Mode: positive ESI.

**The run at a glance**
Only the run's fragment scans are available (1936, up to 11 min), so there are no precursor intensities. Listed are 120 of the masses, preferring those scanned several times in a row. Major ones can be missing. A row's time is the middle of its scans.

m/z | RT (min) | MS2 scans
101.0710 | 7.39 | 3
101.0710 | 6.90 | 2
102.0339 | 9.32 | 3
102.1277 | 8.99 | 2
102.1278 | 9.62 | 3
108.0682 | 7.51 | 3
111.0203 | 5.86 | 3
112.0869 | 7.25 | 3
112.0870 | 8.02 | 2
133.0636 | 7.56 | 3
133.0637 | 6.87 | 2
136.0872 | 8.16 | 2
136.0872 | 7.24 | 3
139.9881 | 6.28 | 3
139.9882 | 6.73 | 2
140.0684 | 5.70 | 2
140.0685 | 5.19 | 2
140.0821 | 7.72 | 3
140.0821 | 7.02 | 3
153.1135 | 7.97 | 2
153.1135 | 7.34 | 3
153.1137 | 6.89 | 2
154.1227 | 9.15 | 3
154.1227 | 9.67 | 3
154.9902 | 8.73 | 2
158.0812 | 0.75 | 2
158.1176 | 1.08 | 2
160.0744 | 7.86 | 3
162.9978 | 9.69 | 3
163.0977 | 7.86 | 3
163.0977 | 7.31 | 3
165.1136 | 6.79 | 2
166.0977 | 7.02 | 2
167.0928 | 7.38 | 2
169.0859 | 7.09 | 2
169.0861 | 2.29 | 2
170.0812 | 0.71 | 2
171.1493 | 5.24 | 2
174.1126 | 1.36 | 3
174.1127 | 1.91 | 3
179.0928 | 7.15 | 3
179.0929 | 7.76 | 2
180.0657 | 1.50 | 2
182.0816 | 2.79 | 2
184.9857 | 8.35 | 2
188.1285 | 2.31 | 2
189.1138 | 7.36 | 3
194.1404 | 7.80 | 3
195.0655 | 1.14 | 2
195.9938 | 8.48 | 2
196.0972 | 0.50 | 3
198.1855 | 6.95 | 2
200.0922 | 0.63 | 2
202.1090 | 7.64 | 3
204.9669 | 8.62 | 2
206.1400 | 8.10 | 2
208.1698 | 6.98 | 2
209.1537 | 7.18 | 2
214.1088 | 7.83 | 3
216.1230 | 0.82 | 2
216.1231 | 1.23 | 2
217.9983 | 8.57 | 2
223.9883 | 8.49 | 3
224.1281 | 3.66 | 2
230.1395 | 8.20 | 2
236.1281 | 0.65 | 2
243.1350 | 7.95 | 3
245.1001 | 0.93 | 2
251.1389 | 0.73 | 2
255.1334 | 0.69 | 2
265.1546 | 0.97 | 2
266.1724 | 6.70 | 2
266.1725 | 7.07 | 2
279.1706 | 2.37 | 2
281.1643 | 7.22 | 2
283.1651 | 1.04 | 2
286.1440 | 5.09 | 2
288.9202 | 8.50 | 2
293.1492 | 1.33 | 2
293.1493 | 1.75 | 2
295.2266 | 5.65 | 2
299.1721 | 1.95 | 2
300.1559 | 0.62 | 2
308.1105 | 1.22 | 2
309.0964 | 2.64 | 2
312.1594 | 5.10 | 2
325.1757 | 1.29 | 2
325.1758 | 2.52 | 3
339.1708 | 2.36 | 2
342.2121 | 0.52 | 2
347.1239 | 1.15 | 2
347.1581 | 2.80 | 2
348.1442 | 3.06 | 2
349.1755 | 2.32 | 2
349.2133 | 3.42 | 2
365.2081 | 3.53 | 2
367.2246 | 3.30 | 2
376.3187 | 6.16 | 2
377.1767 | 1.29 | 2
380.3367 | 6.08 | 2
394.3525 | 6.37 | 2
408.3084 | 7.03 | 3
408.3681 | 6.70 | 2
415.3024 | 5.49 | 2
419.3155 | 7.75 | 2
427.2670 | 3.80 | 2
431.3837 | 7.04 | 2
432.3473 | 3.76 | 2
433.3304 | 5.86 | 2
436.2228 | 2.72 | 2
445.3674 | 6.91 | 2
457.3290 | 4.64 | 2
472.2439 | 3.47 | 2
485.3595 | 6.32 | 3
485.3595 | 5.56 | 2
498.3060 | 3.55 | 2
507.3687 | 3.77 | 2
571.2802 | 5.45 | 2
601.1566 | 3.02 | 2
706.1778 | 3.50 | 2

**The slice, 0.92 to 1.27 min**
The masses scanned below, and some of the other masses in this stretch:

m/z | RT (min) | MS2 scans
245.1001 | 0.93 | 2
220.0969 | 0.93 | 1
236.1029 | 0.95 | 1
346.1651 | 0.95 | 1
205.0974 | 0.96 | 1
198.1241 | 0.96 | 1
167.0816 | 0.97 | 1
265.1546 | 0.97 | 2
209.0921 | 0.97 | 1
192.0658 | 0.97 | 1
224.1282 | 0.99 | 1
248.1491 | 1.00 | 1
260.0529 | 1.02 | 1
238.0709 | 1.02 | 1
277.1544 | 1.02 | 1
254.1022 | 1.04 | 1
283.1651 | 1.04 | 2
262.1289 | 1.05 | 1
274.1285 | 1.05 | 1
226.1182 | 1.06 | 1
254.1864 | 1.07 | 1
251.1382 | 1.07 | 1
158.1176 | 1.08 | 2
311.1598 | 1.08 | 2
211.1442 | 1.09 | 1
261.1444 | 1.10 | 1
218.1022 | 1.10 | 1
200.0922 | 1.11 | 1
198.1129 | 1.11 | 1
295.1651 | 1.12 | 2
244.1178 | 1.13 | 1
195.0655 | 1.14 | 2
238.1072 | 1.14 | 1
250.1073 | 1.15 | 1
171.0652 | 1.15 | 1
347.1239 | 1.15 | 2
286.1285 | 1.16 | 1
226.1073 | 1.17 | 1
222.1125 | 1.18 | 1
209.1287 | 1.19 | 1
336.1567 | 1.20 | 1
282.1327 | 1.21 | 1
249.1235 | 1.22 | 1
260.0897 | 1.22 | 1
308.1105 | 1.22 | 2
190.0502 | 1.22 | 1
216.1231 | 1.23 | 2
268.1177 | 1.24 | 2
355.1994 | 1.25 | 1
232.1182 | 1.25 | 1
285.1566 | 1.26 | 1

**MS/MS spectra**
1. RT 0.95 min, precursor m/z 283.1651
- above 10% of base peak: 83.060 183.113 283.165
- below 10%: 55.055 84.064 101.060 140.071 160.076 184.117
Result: Best ion formula, uncertain: C14H23N2O4+.
Assigned peaks:
  m/z 283.165 C14H23N2O4+ precursor
  m/z 183.113 C9H15N2O2+ (C5H8O2 lost)
  m/z 140.071 C7H10NO2+ (C7H13NO2 lost)
  m/z 101.060 C5H9O2+ (C9H14N2O2 lost)
  m/z 83.060 C4H7N2+
  m/z 55.055 C4H7+
Candidates for C14H23N2O4 [M]+, with the chance of each:
  0.16 Cc1n(CCCCC(=O)O)cc[n+]1CCCCC(=O)O (in silico)
  0.84 something else

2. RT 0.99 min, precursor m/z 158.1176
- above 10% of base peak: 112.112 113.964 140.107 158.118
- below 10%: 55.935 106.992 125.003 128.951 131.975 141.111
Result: The ion is C8H16NO2+.
Assigned peaks:
  m/z 158.118 C8H16NO2+ precursor
  m/z 140.107 C8H14NO+ (H2O lost)
  m/z 112.112 C7H14N+ (CH2O2 lost)

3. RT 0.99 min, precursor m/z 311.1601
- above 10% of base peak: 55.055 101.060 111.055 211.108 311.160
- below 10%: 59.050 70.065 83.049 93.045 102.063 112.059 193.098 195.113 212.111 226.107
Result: Best formula C15H22N2O5 as [M+H]+; not identified further.
Assigned peaks:
  m/z 311.160 C15H23N2O5+ precursor
  m/z 211.108 C10H15N2O3+ (C5H8O2 lost)
  m/z 193.098 C10H13N2O2+ (C5H10O3 lost)
  m/z 111.055 C5H7N2O+
  m/z 101.060 C5H9O2+
  m/z 83.049 C5H7O+
  m/z 70.065 C4H8N+
  m/z 59.050 C3H7O+
  m/z 55.055 C4H7+

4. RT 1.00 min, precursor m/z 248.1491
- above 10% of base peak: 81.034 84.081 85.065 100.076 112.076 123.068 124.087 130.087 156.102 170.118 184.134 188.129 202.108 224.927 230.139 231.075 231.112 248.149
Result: Ion C11H22NO5+, likely [M+H]+ of C11H21NO5; structure open.
Assigned peaks:
  m/z 248.149 C11H22NO5+ precursor
  m/z 230.139 C11H20NO4+ (H2O lost)
  m/z 202.108 C9H16NO4+ (C2H6O lost)
  m/z 188.129 C9H18NO3+ (C2H4O2 lost)
  m/z 184.134 C10H18NO2+ (CH2O2 + H2O lost)
  m/z 170.118 C9H16NO2+ (C2H6O3 lost)
  m/z 156.102 C8H14NO2+ (C3H8O3 lost)
  m/z 130.087 C6H12NO2+ (C5H10O3 lost)
  m/z 123.068 C7H9NO+•
  m/z 112.076 C6H10NO+ (C5H12O4 lost)
  m/z 100.076 C5H10NO+ (C6H12O4 lost)
  m/z 85.065 C5H9O+ (C6H13NO4 lost)
  m/z 84.081 C5H10N+ (C6H12O5 lost)
  m/z 81.034 C5H5O+

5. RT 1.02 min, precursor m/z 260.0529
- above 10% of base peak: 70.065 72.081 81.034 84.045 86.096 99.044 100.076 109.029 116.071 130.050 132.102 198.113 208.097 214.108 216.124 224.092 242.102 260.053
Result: The ion is C11H11NNaO5+. This ion alone may not settle the call.

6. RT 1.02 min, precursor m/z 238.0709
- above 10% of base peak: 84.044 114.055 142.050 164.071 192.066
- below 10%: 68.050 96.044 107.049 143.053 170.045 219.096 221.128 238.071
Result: [M+H]+ of C11H11NO5; best candidate, uncertain: O=C(CN1C(=O)CCC1C(=O)O)c1ccco1.
Assigned peaks:
  m/z 238.071 C11H12NO5+ precursor
  m/z 192.066 C10H10NO3+ (CH2O2 lost)
  m/z 170.045 C7H8NO4+ (C4H4O lost)
  m/z 164.071 C9H10NO2+ (C2H2O3 lost)
  m/z 142.050 C6H8NO3+ (C5H4O2 lost)
  m/z 114.055 C5H8NO2+ (C6H4O3 lost)
  m/z 84.044 C4H6NO+ (C7H6O4 lost)
  m/z 68.050 C4H6N+ (C7H6O5 lost)
Candidates for C11H11NO5 [M+H]+, with the chance of each:
  0.70 O=C(CN1C(=O)CCC1C(=O)O)c1ccco1
  0.30 something else

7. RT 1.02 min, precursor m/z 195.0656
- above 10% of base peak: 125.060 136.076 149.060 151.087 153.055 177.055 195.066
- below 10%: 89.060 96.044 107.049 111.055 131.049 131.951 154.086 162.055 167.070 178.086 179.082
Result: Ion C10H11O4+, likely [M+H]+ of C10H10O4; structure open.
Assigned peaks:
  m/z 195.066 C10H11O4+ precursor
  m/z 177.055 C10H9O3+ (H2O lost)
  m/z 167.070 C9H11O3+ (CO lost)
  m/z 153.055 C8H9O3+ (C2H2O lost)
  m/z 149.060 C9H9O2+ (CH2O2 lost)
  m/z 131.049 C9H7O+ (CH2O2 + H2O lost)
  m/z 125.060 C7H9O2+ (C3H2O2 lost)
  m/z 107.049 C7H7O+ (C3H4O3 lost)

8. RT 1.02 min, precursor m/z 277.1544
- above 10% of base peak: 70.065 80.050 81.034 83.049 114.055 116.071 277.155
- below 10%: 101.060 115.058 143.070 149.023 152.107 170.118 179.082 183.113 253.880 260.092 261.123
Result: [M]+ of C15H21N2O3; best candidate, uncertain: O=C(O)C1CCCN1C(=O)CCCC[n+]1ccccc1.
Assigned peaks:
  m/z 277.155 C15H21N2O3+ precursor
  m/z 261.123 C14H17N2O3+ (CH4 lost)
  m/z 183.113 C9H15N2O2+ (C6H6O lost)
  m/z 179.082 C9H11N2O2+ (C6H10O lost)
  m/z 170.118 C9H16NO2+ (C6H5NO lost)
  m/z 152.107 C9H14NO+ (C6H7NO2 lost)
  m/z 149.023 C8H5O3+ (C7H16N2 lost)
  m/z 143.070 C7H11O3+ (C8H10N2 lost)
  m/z 116.071 C5H10NO2+ (C10H11NO lost)
  m/z 114.055 C5H8NO2+ (C10H13NO lost)
  m/z 101.060 C5H9O2+ (C10H12N2O lost)
  m/z 83.049 C5H7O+ (C10H14N2O2 lost)
  m/z 81.034 C5H5O+ (C10H16N2O2 lost)
  m/z 80.050 C5H6N+ (C10H15NO3 lost)
  m/z 70.065 C4H8N+
Candidates for C15H21N2O3 [M]+, with the chance of each:
  0.67 O=C(O)C1CCCN1C(=O)CCCC[n+]1ccccc1
  0.33 something else

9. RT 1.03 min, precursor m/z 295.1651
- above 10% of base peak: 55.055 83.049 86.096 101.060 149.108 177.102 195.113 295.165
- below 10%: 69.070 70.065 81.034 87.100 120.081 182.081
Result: Ion C15H23N2O4+, likely [M+H]+ of C15H22N2O4; structure open. Class: Carboxylic acids and derivatives. This scan alone may not settle the call.
Assigned peaks:
  m/z 295.165 C15H23N2O4+ precursor
  m/z 195.113 C10H15N2O2+ (C5H8O2 lost)
  m/z 182.081 C9H12NO3+ (C6H11NO lost)
  m/z 177.102 C10H13N2O+ (C5H10O3 lost)
  m/z 149.108 C9H13N2+ (C6H10O4 lost)
  m/z 120.081 C8H10N+ (C7H13NO4 lost)
  m/z 101.060 C5H9O2+ (C10H14N2O2 lost)
  m/z 86.096 C5H12N+
  m/z 83.049 C5H7O+
  m/z 69.070 C5H9+
  m/z 55.055 C4H7+
Candidates for C15H22N2O4 [M+H]+, with the chance of each:
  0.14 H-Leu-Tyr-OH, CC(C)CC(N)C(=O)NC(Cc1ccc(O)cc1)C(=O)O
  0.08 Ile-Tyr, CCC(C)C(N)C(=O)NC(Cc1ccc(O)cc1)C(=O)O
  0.78 something else

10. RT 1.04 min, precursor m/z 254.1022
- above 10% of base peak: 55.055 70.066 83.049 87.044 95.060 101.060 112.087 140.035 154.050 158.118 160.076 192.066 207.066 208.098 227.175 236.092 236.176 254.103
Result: Best ion formula, uncertain: C12H16NO5+.
Assigned peaks:
  m/z 254.103 C12H16NO5+ precursor
  m/z 236.092 C12H14NO4+ (H2O lost)
  m/z 208.098 C11H14NO3+ (CH2O2 lost)
  m/z 207.066 C11H11O4+ (CH5NO lost)
  m/z 192.066 C10H10NO3+ (C2H6O2 lost)
  m/z 160.076 C10H10NO+ (C2H6O4 lost)
  m/z 154.050 C7H8NO3+ (C5H8O2 lost)
  m/z 140.035 C6H6NO3+ (C6H10O2 lost)
  m/z 101.060 C5H9O2+ (C7H7NO3 lost)
  m/z 87.044 C4H7O2+ (C8H9NO3 lost)
  m/z 83.049 C5H7O+ (C7H9NO4 lost)
  m/z 70.066 C4H8N+ (C8H8O5 lost)
  m/z 55.055 C4H7+ (C8H9NO5 lost)

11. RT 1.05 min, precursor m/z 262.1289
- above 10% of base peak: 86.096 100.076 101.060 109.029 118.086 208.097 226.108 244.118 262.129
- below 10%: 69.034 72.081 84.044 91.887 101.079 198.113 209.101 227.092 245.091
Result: Ion C11H20NO6+, likely [M+H]+ of C11H19NO6; structure open.
Assigned peaks:
  m/z 262.129 C11H20NO6+ precursor
  m/z 244.118 C11H18NO5+ (H2O lost)
  m/z 227.092 C11H15O5+ (H2O + NH3 lost)
  m/z 226.108 C11H16NO4+ (2 H2O lost)
  m/z 208.097 C11H14NO3+ (3 H2O lost)
  m/z 198.113 C10H16NO3+ (CH2O2 + H2O lost)
  m/z 118.086 C5H12NO2+ (C6H8O4 lost)
  m/z 109.029 C6H5O2+
  m/z 101.060 C5H9O2+ (C6H11NO4 lost)
  m/z 100.076 C5H10NO+ (C6H10O5 lost)
  m/z 86.096 C5H12N+ (C6H8O6 lost)
  m/z 84.044 C4H6NO+ (C7H14O5 lost)
  m/z 72.081 C4H10N+ (C7H10O6 lost)
  m/z 69.034 C4H5O+ (C7H15NO5 lost)
Candidates for C11H19NO6 [M+H]+, with the chance of each:
  0.14 CC(O)(CC(=O)O)CC(=O)NCCCCC(=O)O (in silico)
  0.86 something else

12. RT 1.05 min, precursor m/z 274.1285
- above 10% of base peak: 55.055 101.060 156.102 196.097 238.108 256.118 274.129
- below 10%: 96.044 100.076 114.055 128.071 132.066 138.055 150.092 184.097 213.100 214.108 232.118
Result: The ion is C12H20NO6+.
Assigned peaks:
  m/z 274.129 C12H20NO6+ precursor
  m/z 256.118 C12H18NO5+ (H2O lost)
  m/z 238.108 C12H16NO4+ (2 H2O lost)
  m/z 232.118 C10H18NO5+ (C2H2O lost)
  m/z 214.108 C10H16NO4+ (C2H4O2 lost)
  m/z 213.100 C10H15NO4+•
  m/z 196.097 C10H14NO3+ (C2H6O3 lost)
  m/z 184.097 C9H14NO3+ (C3H6O3 lost)
  m/z 156.102 C8H14NO2+ (C4H6O4 lost)
  m/z 150.092 C9H12NO+ (C3H8O5 lost)
  m/z 138.055 C7H8NO2+ (C5H12O4 lost)
  m/z 132.066 C5H10NO3+ (C7H10O3 lost)
  m/z 128.071 C6H10NO2+ (C6H10O4 lost)
  m/z 114.055 C5H8NO2+ (C7H12O4 lost)
  m/z 101.060 C5H9O2+ (C7H11NO4 lost)
  m/z 100.076 C5H10NO+ (C7H10O5 lost)
  m/z 96.044 C5H6NO+ (C7H14O5 lost)
  m/z 55.055 C4H7+

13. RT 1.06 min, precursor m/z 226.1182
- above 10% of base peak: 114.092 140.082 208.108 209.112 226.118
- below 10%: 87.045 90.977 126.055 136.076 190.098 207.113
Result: Ion C10H16N3O3+, likely [M+H]+ of C10H15N3O3; structure open.
Assigned peaks:
  m/z 226.118 C10H16N3O3+ precursor
  m/z 208.108 C10H14N3O2+ (H2O lost)
  m/z 140.082 C6H10N3O+ (C4H6O2 lost)
  m/z 136.076 C8H10NO+ (C2H6N2O2 lost)
  m/z 114.092 C6H12NO+ (C4H4N2O2 lost)
  m/z 87.045 C4H7O2+ (C6H9N3O lost)
Candidates for C10H15N3O3 [M+H]+, with the chance of each:
  0.07 O=C(O)CCCn1nc2n(c1=O)CCCC2
  0.07 4-[(4-methoxy-6-methylpyrimidin-2-yl)amino]butanoic acid, COc1cc(C)nc(NCCCC(=O)O)n1
  0.86 something else

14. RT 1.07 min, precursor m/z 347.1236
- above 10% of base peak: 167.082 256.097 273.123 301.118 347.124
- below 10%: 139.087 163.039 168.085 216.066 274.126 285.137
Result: Ion C17H19N2O6+, likely [M+H]+ of C17H18N2O6; structure open.
Assigned peaks:
  m/z 347.124 C17H19N2O6+ precursor
  m/z 301.118 C16H17N2O4+ (CH2O2 lost)
  m/z 273.123 C15H17N2O3+ (C2H2O3 lost)
  m/z 256.097 C15H14NO3+ (C2H5NO3 lost)
  m/z 167.082 C8H11N2O2+ (C9H8O4 lost)
  m/z 163.039 C9H7O3+ (C8H12N2O3 lost)
  m/z 139.087 C7H11N2O+

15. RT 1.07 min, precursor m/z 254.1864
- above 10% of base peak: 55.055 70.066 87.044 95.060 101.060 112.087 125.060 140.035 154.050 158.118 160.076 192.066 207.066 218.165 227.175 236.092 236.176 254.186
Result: Ion C13H24N3O2+, likely [M+H]+ of C13H23N3O2; structure open.
Assigned peaks:
  m/z 254.186 C13H24N3O2+ precursor
  m/z 236.176 C13H22N3O+ (H2O lost)
  m/z 227.175 C12H23N2O2+ (HCN lost)
  m/z 218.165 C13H20N3+ (2 H2O lost)
  m/z 158.118 C8H16NO2+ (C5H8N2 lost)
  m/z 125.060 C7H9O2+ (C6H15N3 lost)
  m/z 112.087 C5H10N3+ (C8H14O2 lost)
  m/z 101.060 C5H9O2+ (C8H15N3 lost)
  m/z 95.060 C5H7N2+ (C8H17NO2 lost)
  m/z 87.044 C4H7O2+ (C9H17N3 lost)
  m/z 70.066 C4H8N+ (C9H16N2O2 lost)
  m/z 55.055 C4H7+ (C9H17N3O2 lost)

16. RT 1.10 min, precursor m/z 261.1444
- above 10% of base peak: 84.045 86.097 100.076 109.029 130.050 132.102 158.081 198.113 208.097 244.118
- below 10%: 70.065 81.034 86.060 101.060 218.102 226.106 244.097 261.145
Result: Tentatively gamma-Glutamylleucine, CC(C)CC(NC(=O)CCC(N)C(=O)O)C(=O)O or a related isomer (C11H20N2O5, [M+H]+).
Assigned peaks:
  m/z 261.145 C11H21N2O5+ precursor
  m/z 244.118 C11H18NO5+ (NH3 lost)
  m/z 218.102 C9H16NO5+ (C2H5N lost)
  m/z 208.097 C11H14NO3+ (2 H2O + NH3 lost)
  m/z 198.113 C10H16NO3+ (CH5NO2 lost)
  m/z 158.081 C7H12NO3+ (C4H9NO2 lost)
  m/z 132.102 C6H14NO2+ (C5H7NO3 lost)
  m/z 130.050 C5H8NO3+ (C6H13NO2 lost)
  m/z 109.029 C6H5O2+
  m/z 101.060 C5H9O2+ (C6H12N2O3 lost)
  m/z 100.076 C5H10NO+ (C6H11NO4 lost)
  m/z 86.097 C5H12N+ (C6H9NO5 lost)
  m/z 86.060 C4H8NO+ (C7H13NO4 lost)
  m/z 84.045 C4H6NO+ (C7H15NO4 lost)
  m/z 81.034 C5H5O+ (C6H16N2O4 lost)
  m/z 70.065 C4H8N+ (C7H13NO5 lost)
Candidates for C11H20N2O5 [M+H]+, with the chance of each:
  0.22 gamma-Glutamylleucine, CC(C)CC(NC(=O)CCC(N)C(=O)O)C(=O)O
  0.20 gamma-Glu-Ile, CCC(C)C(NC(=O)CCC(N)C(=O)O)C(=O)O
  0.58 something else

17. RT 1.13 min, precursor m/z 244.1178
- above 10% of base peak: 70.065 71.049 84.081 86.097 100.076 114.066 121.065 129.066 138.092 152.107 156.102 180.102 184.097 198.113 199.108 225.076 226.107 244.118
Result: Appears at about the same time as scan 16, and the two masses fit one molecule, C11H20N2O5, as [M+H]+ there and [M+H-NH3]+ here. The ion is then C11H18NO5+.
Assigned peaks:
  m/z 244.118 C11H18NO5+ precursor
  m/z 226.107 C11H16NO4+ (H2O lost)
  m/z 198.113 C10H16NO3+ (CH2O2 lost)
  m/z 184.097 C9H14NO3+ (C2H4O2 lost)
  m/z 180.102 C10H14NO2+ (CH2O2 + H2O lost)
  m/z 156.102 C8H14NO2+ (C3H4O3 lost)
  m/z 152.107 C9H14NO+ (C2H4O4 lost)
  m/z 138.092 C8H12NO+ (C3H6O4 lost)
  m/z 121.065 C8H9O+ (C3H9NO4 lost)
  m/z 100.076 C5H10NO+ (C6H8O4 lost)
  m/z 86.097 C5H12N+ (C6H6O5 lost)
  m/z 84.081 C5H10N+ (C6H8O5 lost)
  m/z 71.049 C4H7O+ (C7H11NO4 lost)
  m/z 70.065 C4H8N+ (C7H10O5 lost)
Candidates for C11H17NO5 [M+H]+, with the chance of each:
  0.11 CC(C)C(NC(=O)CC=CCC(=O)O)C(=O)O (in silico)
  0.89 something else

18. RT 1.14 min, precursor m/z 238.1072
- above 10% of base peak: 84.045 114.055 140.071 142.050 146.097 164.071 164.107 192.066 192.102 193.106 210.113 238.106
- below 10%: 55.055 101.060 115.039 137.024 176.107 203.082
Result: Ion C12H16NO4+, likely [M+H]+ of C12H15NO4; structure open.
Assigned peaks:
  m/z 238.106 C12H16NO4+ precursor
  m/z 210.113 C11H16NO3+ (CO lost)
  m/z 192.102 C11H14NO2+ (CH2O2 lost)
  m/z 192.066 C10H10NO3+ (C2H6O lost)
  m/z 176.107 C11H14NO+ (CH2O3 lost)
  m/z 164.107 C10H14NO+ (C2H2O3 lost)
  m/z 164.071 C9H10NO2+ (C3H6O2 lost)
  m/z 146.097 C10H12N+ (C2H4O4 lost)
  m/z 142.050 C6H8NO3+ (C6H8O lost)
  m/z 140.071 C7H10NO2+ (C5H6O2 lost)
  m/z 137.024 C7H5O3+ (C5H11NO lost)
  m/z 115.039 C5H7O3+ (C7H9NO lost)
  m/z 114.055 C5H8NO2+ (C7H8O2 lost)
  m/z 101.060 C5H9O2+ (C7H7NO2 lost)
  m/z 84.045 C4H6NO+ (C8H10O3 lost)
  m/z 55.055 C4H7+ (C8H9NO4 lost)

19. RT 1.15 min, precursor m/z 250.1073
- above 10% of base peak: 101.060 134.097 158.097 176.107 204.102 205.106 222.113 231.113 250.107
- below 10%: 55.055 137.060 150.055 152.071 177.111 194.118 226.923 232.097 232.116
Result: The ion is C13H16NO4+.
Assigned peaks:
  m/z 250.107 C13H16NO4+ precursor
  m/z 232.097 C13H14NO3+ (H2O lost)
  m/z 222.113 C12H16NO3+ (CO lost)
  m/z 204.102 C12H14NO2+ (CH2O2 lost)
  m/z 194.118 C11H16NO2+ (C2O2 lost)
  m/z 176.107 C11H14NO+ (C2H2O3 lost)
  m/z 158.097 C11H12N+ (C2H4O4 lost)
  m/z 152.071 C8H10NO2+ (C5H6O2 lost)
  m/z 150.055 C8H8NO2+ (C5H8O2 lost)
  m/z 137.060 C8H9O2+ (C5H7NO2 lost)
  m/z 134.097 C9H12N+ (C4H4O4 lost)
  m/z 101.060 C5H9O2+ (C8H7NO2 lost)
  m/z 55.055 C4H7+ (C9H9NO4 lost)

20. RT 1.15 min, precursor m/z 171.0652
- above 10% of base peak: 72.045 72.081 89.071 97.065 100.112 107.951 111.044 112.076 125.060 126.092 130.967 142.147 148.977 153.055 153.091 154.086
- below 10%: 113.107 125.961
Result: Ion C8H11O4+, likely [M+H]+ of C8H10O4; structure open. Much of the strong signal is not assigned to this ion.

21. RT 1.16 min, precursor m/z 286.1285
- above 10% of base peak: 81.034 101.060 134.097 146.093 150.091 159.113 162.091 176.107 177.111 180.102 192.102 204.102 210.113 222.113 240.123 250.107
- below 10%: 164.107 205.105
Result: Ion C13H20NO6+, likely [M+H]+ of C13H19NO6; structure open.
Assigned peaks:
  m/z 250.107 C13H16NO4+ (2 H2O lost)
  m/z 240.123 C12H18NO4+ (CH2O2 lost)
  m/z 222.113 C12H16NO3+ (CH2O2 + H2O lost)
  m/z 210.113 C11H16NO3+ (C2H4O3 lost)
  m/z 204.102 C12H14NO2+
  m/z 192.102 C11H14NO2+ (C2H6O4 lost)
  m/z 180.102 C10H14NO2+ (C3H6O4 lost)
  m/z 176.107 C11H14NO+ (C2H6O5 lost)
  m/z 164.107 C10H14NO+ (C3H6O5 lost)
  m/z 162.091 C10H12NO+ (C3H8O5 lost)
  m/z 150.091 C9H12NO+ (C4H8O5 lost)
  m/z 134.097 C9H12N+ (C4H8O6 lost)
  m/z 101.060 C5H9O2+ (C8H11NO4 lost)
  m/z 81.034 C5H5O+

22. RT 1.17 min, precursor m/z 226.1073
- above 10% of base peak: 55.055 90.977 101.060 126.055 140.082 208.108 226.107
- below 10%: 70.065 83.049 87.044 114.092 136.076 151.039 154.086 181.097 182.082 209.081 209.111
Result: Best ion formula, uncertain: C11H16NO4+.

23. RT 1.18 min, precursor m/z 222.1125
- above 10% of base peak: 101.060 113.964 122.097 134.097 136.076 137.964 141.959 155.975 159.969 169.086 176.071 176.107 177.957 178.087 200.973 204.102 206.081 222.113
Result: The ion is C12H16NO3+.
Assigned peaks:
  m/z 222.113 C12H16NO3+ precursor
  m/z 206.081 C11H12NO3+ (CH4 lost)
  m/z 204.102 C12H14NO2+ (H2O lost)
  m/z 178.087 C10H12NO2+ (C2H4O lost)
  m/z 176.107 C11H14NO+ (CH2O2 lost)
  m/z 176.071 C10H10NO2+ (C2H6O lost)
  m/z 169.086 C9H13O3+ (C3H3N lost)
  m/z 136.076 C8H10NO+ (C4H6O2 lost)
  m/z 134.097 C9H12N+ (C3H4O3 lost)
  m/z 122.097 C8H12N+ (C4H4O3 lost)
  m/z 101.060 C5H9O2+ (C7H7NO lost)

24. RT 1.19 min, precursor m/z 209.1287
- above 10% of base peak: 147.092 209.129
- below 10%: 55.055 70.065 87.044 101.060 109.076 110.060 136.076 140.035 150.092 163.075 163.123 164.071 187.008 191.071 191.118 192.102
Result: The ion is C11H17N2O2+.
Assigned peaks:
  m/z 209.129 C11H17N2O2+ precursor
  m/z 192.102 C11H14NO2+ (NH3 lost)
  m/z 191.118 C11H15N2O+ (H2O lost)
  m/z 164.071 C9H10NO2+ (C2H7N lost)
  m/z 163.123 C10H15N2+ (CH2O2 lost)
  m/z 163.075 C10H11O2+ (CH6N2 lost)
  m/z 150.092 C9H12NO+ (C2H5NO lost)
  m/z 147.092 C9H11N2+ (C2H6O2 lost)
  m/z 136.076 C8H10NO+ (C3H7NO lost)
  m/z 110.060 C6H8NO+ (C5H9NO lost)
  m/z 109.076 C6H9N2+ (C5H8O2 lost)
  m/z 101.060 C5H9O2+ (C6H8N2 lost)
  m/z 87.044 C4H7O2+ (C7H10N2 lost)
  m/z 70.065 C4H8N+ (C7H9NO2 lost)
  m/z 55.055 C4H7+ (C7H10N2O2 lost)

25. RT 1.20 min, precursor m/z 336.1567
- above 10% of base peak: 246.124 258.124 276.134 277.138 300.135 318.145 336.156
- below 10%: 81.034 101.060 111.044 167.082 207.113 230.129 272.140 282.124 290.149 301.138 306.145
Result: Ion C16H22N3O5+, likely [M+H]+ of C16H21N3O5; structure open.
Assigned peaks:
  m/z 336.156 C16H22N3O5+ precursor
  m/z 318.145 C16H20N3O4+ (H2O lost)
  m/z 306.145 C15H20N3O4+ (CH2O lost)
  m/z 300.135 C16H18N3O3+ (2 H2O lost)
  m/z 290.149 C15H20N3O3+ (CH2O2 lost)
  m/z 282.124 C16H16N3O2+ (3 H2O lost)
  m/z 276.134 C14H18N3O3+ (C2H4O2 lost)
  m/z 272.140 C15H18N3O2+ (CH2O2 + H2O lost)
  m/z 258.124 C14H16N3O2+ (C2H6O3 lost)
  m/z 246.124 C13H16N3O2+ (C3H6O3 lost)
  m/z 230.129 C13H16N3O+ (C3H6O4 lost)
  m/z 207.113 C11H15N2O2+ (C5H7NO3 lost)
  m/z 167.082 C8H11N2O2+ (C8H11NO3 lost)
  m/z 111.044 C6H7O2+
  m/z 101.060 C5H9O2+
  m/z 81.034 C5H5O+

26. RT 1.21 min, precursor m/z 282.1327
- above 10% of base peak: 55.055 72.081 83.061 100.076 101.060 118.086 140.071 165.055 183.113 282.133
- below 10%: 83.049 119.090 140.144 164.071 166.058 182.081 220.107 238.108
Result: Best ion formula, uncertain: C14H20NO5+.
Assigned peaks:
  m/z 282.133 C14H20NO5+ precursor
  m/z 238.108 C12H16NO4+ (C2H4O lost)
  m/z 182.081 C9H12NO3+ (C5H8O2 lost)
  m/z 165.055 C9H9O3+ (C5H11NO2 lost)
  m/z 164.071 C9H10NO2+ (C5H10O3 lost)
  m/z 140.071 C7H10NO2+ (C7H10O3 lost)
  m/z 118.086 C5H12NO2+ (C9H8O3 lost)
  m/z 101.060 C5H9O2+ (C9H11NO3 lost)
  m/z 100.076 C5H10NO+ (C9H10O4 lost)
  m/z 83.049 C5H7O+ (C9H13NO4 lost)
  m/z 72.081 C4H10N+
  m/z 55.055 C4H7+

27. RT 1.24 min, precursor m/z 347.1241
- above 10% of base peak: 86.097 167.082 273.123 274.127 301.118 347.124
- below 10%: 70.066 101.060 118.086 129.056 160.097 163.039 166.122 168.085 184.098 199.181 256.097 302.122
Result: Ion C17H19N2O6+, likely [M+H]+ of C17H18N2O6; structure open.
Assigned peaks:
  m/z 347.124 C17H19N2O6+ precursor
  m/z 301.118 C16H17N2O4+ (CH2O2 lost)
  m/z 273.123 C15H17N2O3+ (C2H2O3 lost)
  m/z 256.097 C15H14NO3+ (C2H5NO3 lost)
  m/z 184.098 C9H14NO3+ (C8H5NO3 lost)
  m/z 167.082 C8H11N2O2+ (C9H8O4 lost)
  m/z 163.039 C9H7O3+ (C8H12N2O3 lost)
  m/z 160.097 C7H14NO3+ (C10H5NO3 lost)
  m/z 101.060 C5H9O2+
  m/z 86.097 C5H12N+
  m/z 70.066 C4H8N+

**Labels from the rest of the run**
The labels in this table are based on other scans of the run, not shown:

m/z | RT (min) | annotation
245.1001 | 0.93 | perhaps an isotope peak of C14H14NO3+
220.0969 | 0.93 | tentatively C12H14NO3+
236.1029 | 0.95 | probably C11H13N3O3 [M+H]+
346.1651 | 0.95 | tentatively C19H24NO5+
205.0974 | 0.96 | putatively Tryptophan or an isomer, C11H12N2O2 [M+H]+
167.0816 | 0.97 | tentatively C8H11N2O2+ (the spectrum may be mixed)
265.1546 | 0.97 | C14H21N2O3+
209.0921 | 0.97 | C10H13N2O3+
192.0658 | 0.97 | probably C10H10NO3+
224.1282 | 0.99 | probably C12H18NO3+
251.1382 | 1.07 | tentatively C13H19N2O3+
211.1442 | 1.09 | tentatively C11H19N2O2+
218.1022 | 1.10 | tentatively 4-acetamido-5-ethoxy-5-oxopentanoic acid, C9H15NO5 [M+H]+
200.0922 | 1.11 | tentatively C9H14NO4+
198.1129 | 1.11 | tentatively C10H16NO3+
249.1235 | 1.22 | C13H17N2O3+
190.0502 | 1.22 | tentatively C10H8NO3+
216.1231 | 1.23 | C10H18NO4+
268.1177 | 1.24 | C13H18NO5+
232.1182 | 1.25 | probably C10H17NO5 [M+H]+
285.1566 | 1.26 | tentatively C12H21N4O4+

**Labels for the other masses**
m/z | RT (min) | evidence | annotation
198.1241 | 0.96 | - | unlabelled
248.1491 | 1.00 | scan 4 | probably C11H21NO5 [M+H]+
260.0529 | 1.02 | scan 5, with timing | probably [M+Na]+ of the molecule that gives 238.0709 (tentatively O=C(CN1C(=O)CCC1C(=O)O)c1ccco1)
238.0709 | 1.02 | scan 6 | tentatively O=C(CN1C(=O)CCC1C(=O)O)c1ccco1, C11H11NO5 [M+H]+
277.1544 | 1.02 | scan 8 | tentatively O=C(O)C1CCCN1C(=O)CCCC[n+]1ccccc1, C15H21N2O3 [M]+
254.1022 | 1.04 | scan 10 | tentatively C12H16NO5+
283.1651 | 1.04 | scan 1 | tentatively C14H23N2O4+
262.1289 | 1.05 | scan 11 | probably C11H19NO6 [M+H]+
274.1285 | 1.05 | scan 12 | C12H20NO6+
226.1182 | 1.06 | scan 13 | probably C10H15N3O3 [M+H]+
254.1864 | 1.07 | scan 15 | probably C13H23N3O2 [M+H]+
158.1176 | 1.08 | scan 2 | C8H16NO2+
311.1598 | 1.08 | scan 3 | probably C15H22N2O5 [M+H]+
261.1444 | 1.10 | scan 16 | tentatively gamma-Glutamylleucine or an isomer, C11H20N2O5 [M+H]+
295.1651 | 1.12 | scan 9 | probably C15H22N2O4 [M+H]+
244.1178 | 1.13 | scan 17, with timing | probably [M+H-NH3]+ of the molecule that gives 261.1444 (tentatively gamma-Glutamylleucine or an isomer)
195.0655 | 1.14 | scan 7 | probably C10H10O4 [M+H]+
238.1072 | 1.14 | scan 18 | probably C12H15NO4 [M+H]+
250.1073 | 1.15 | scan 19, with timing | probably [M+H-2H2O]+ of the molecule that gives 286.1285 (C13H19NO6)
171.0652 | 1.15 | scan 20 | probably C8H10O4 [M+H]+ (the spectrum may be mixed)
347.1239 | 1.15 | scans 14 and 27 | probably C17H18N2O6 [M+H]+
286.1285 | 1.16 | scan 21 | probably C13H19NO6 [M+H]+
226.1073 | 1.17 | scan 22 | tentatively C11H16NO4+
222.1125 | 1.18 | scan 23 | C12H16NO3+
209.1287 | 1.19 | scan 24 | C11H17N2O2+
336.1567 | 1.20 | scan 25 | probably C16H21N3O5 [M+H]+
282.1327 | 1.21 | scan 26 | tentatively C14H20NO5+
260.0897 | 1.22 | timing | probably [M+Na]+ of the molecule that gives 238.1072 (C12H15NO4)
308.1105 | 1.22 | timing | probably [M+Na]+ of the molecule that gives 286.1285 (C13H19NO6)
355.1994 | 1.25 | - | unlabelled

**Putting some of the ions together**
- At 1.02 min, 2 masses probably come from one molecule, tentatively O=C(CN1C(=O)CCC1C(=O)O)c1ccco1 (C11H11NO5): 238.0709 [M+H]+ and 260.0529 [M+Na]+.
- At 1.10 min, 2 masses probably come from one molecule, tentatively gamma-Glutamylleucine or an isomer (C11H20N2O5): 261.1444 [M+H]+ and 244.1178 [M+H-NH3]+.
- At 1.14 min, 2 masses probably come from one molecule, C12H15NO4: 238.1072 [M+H]+ and 260.0897 [M+Na]+.
- At 1.16 min, 3 masses probably come from one molecule, C13H19NO6: 286.1285 [M+H]+, 308.1105 [M+Na]+ and 250.1073 [M+H-2H2O]+.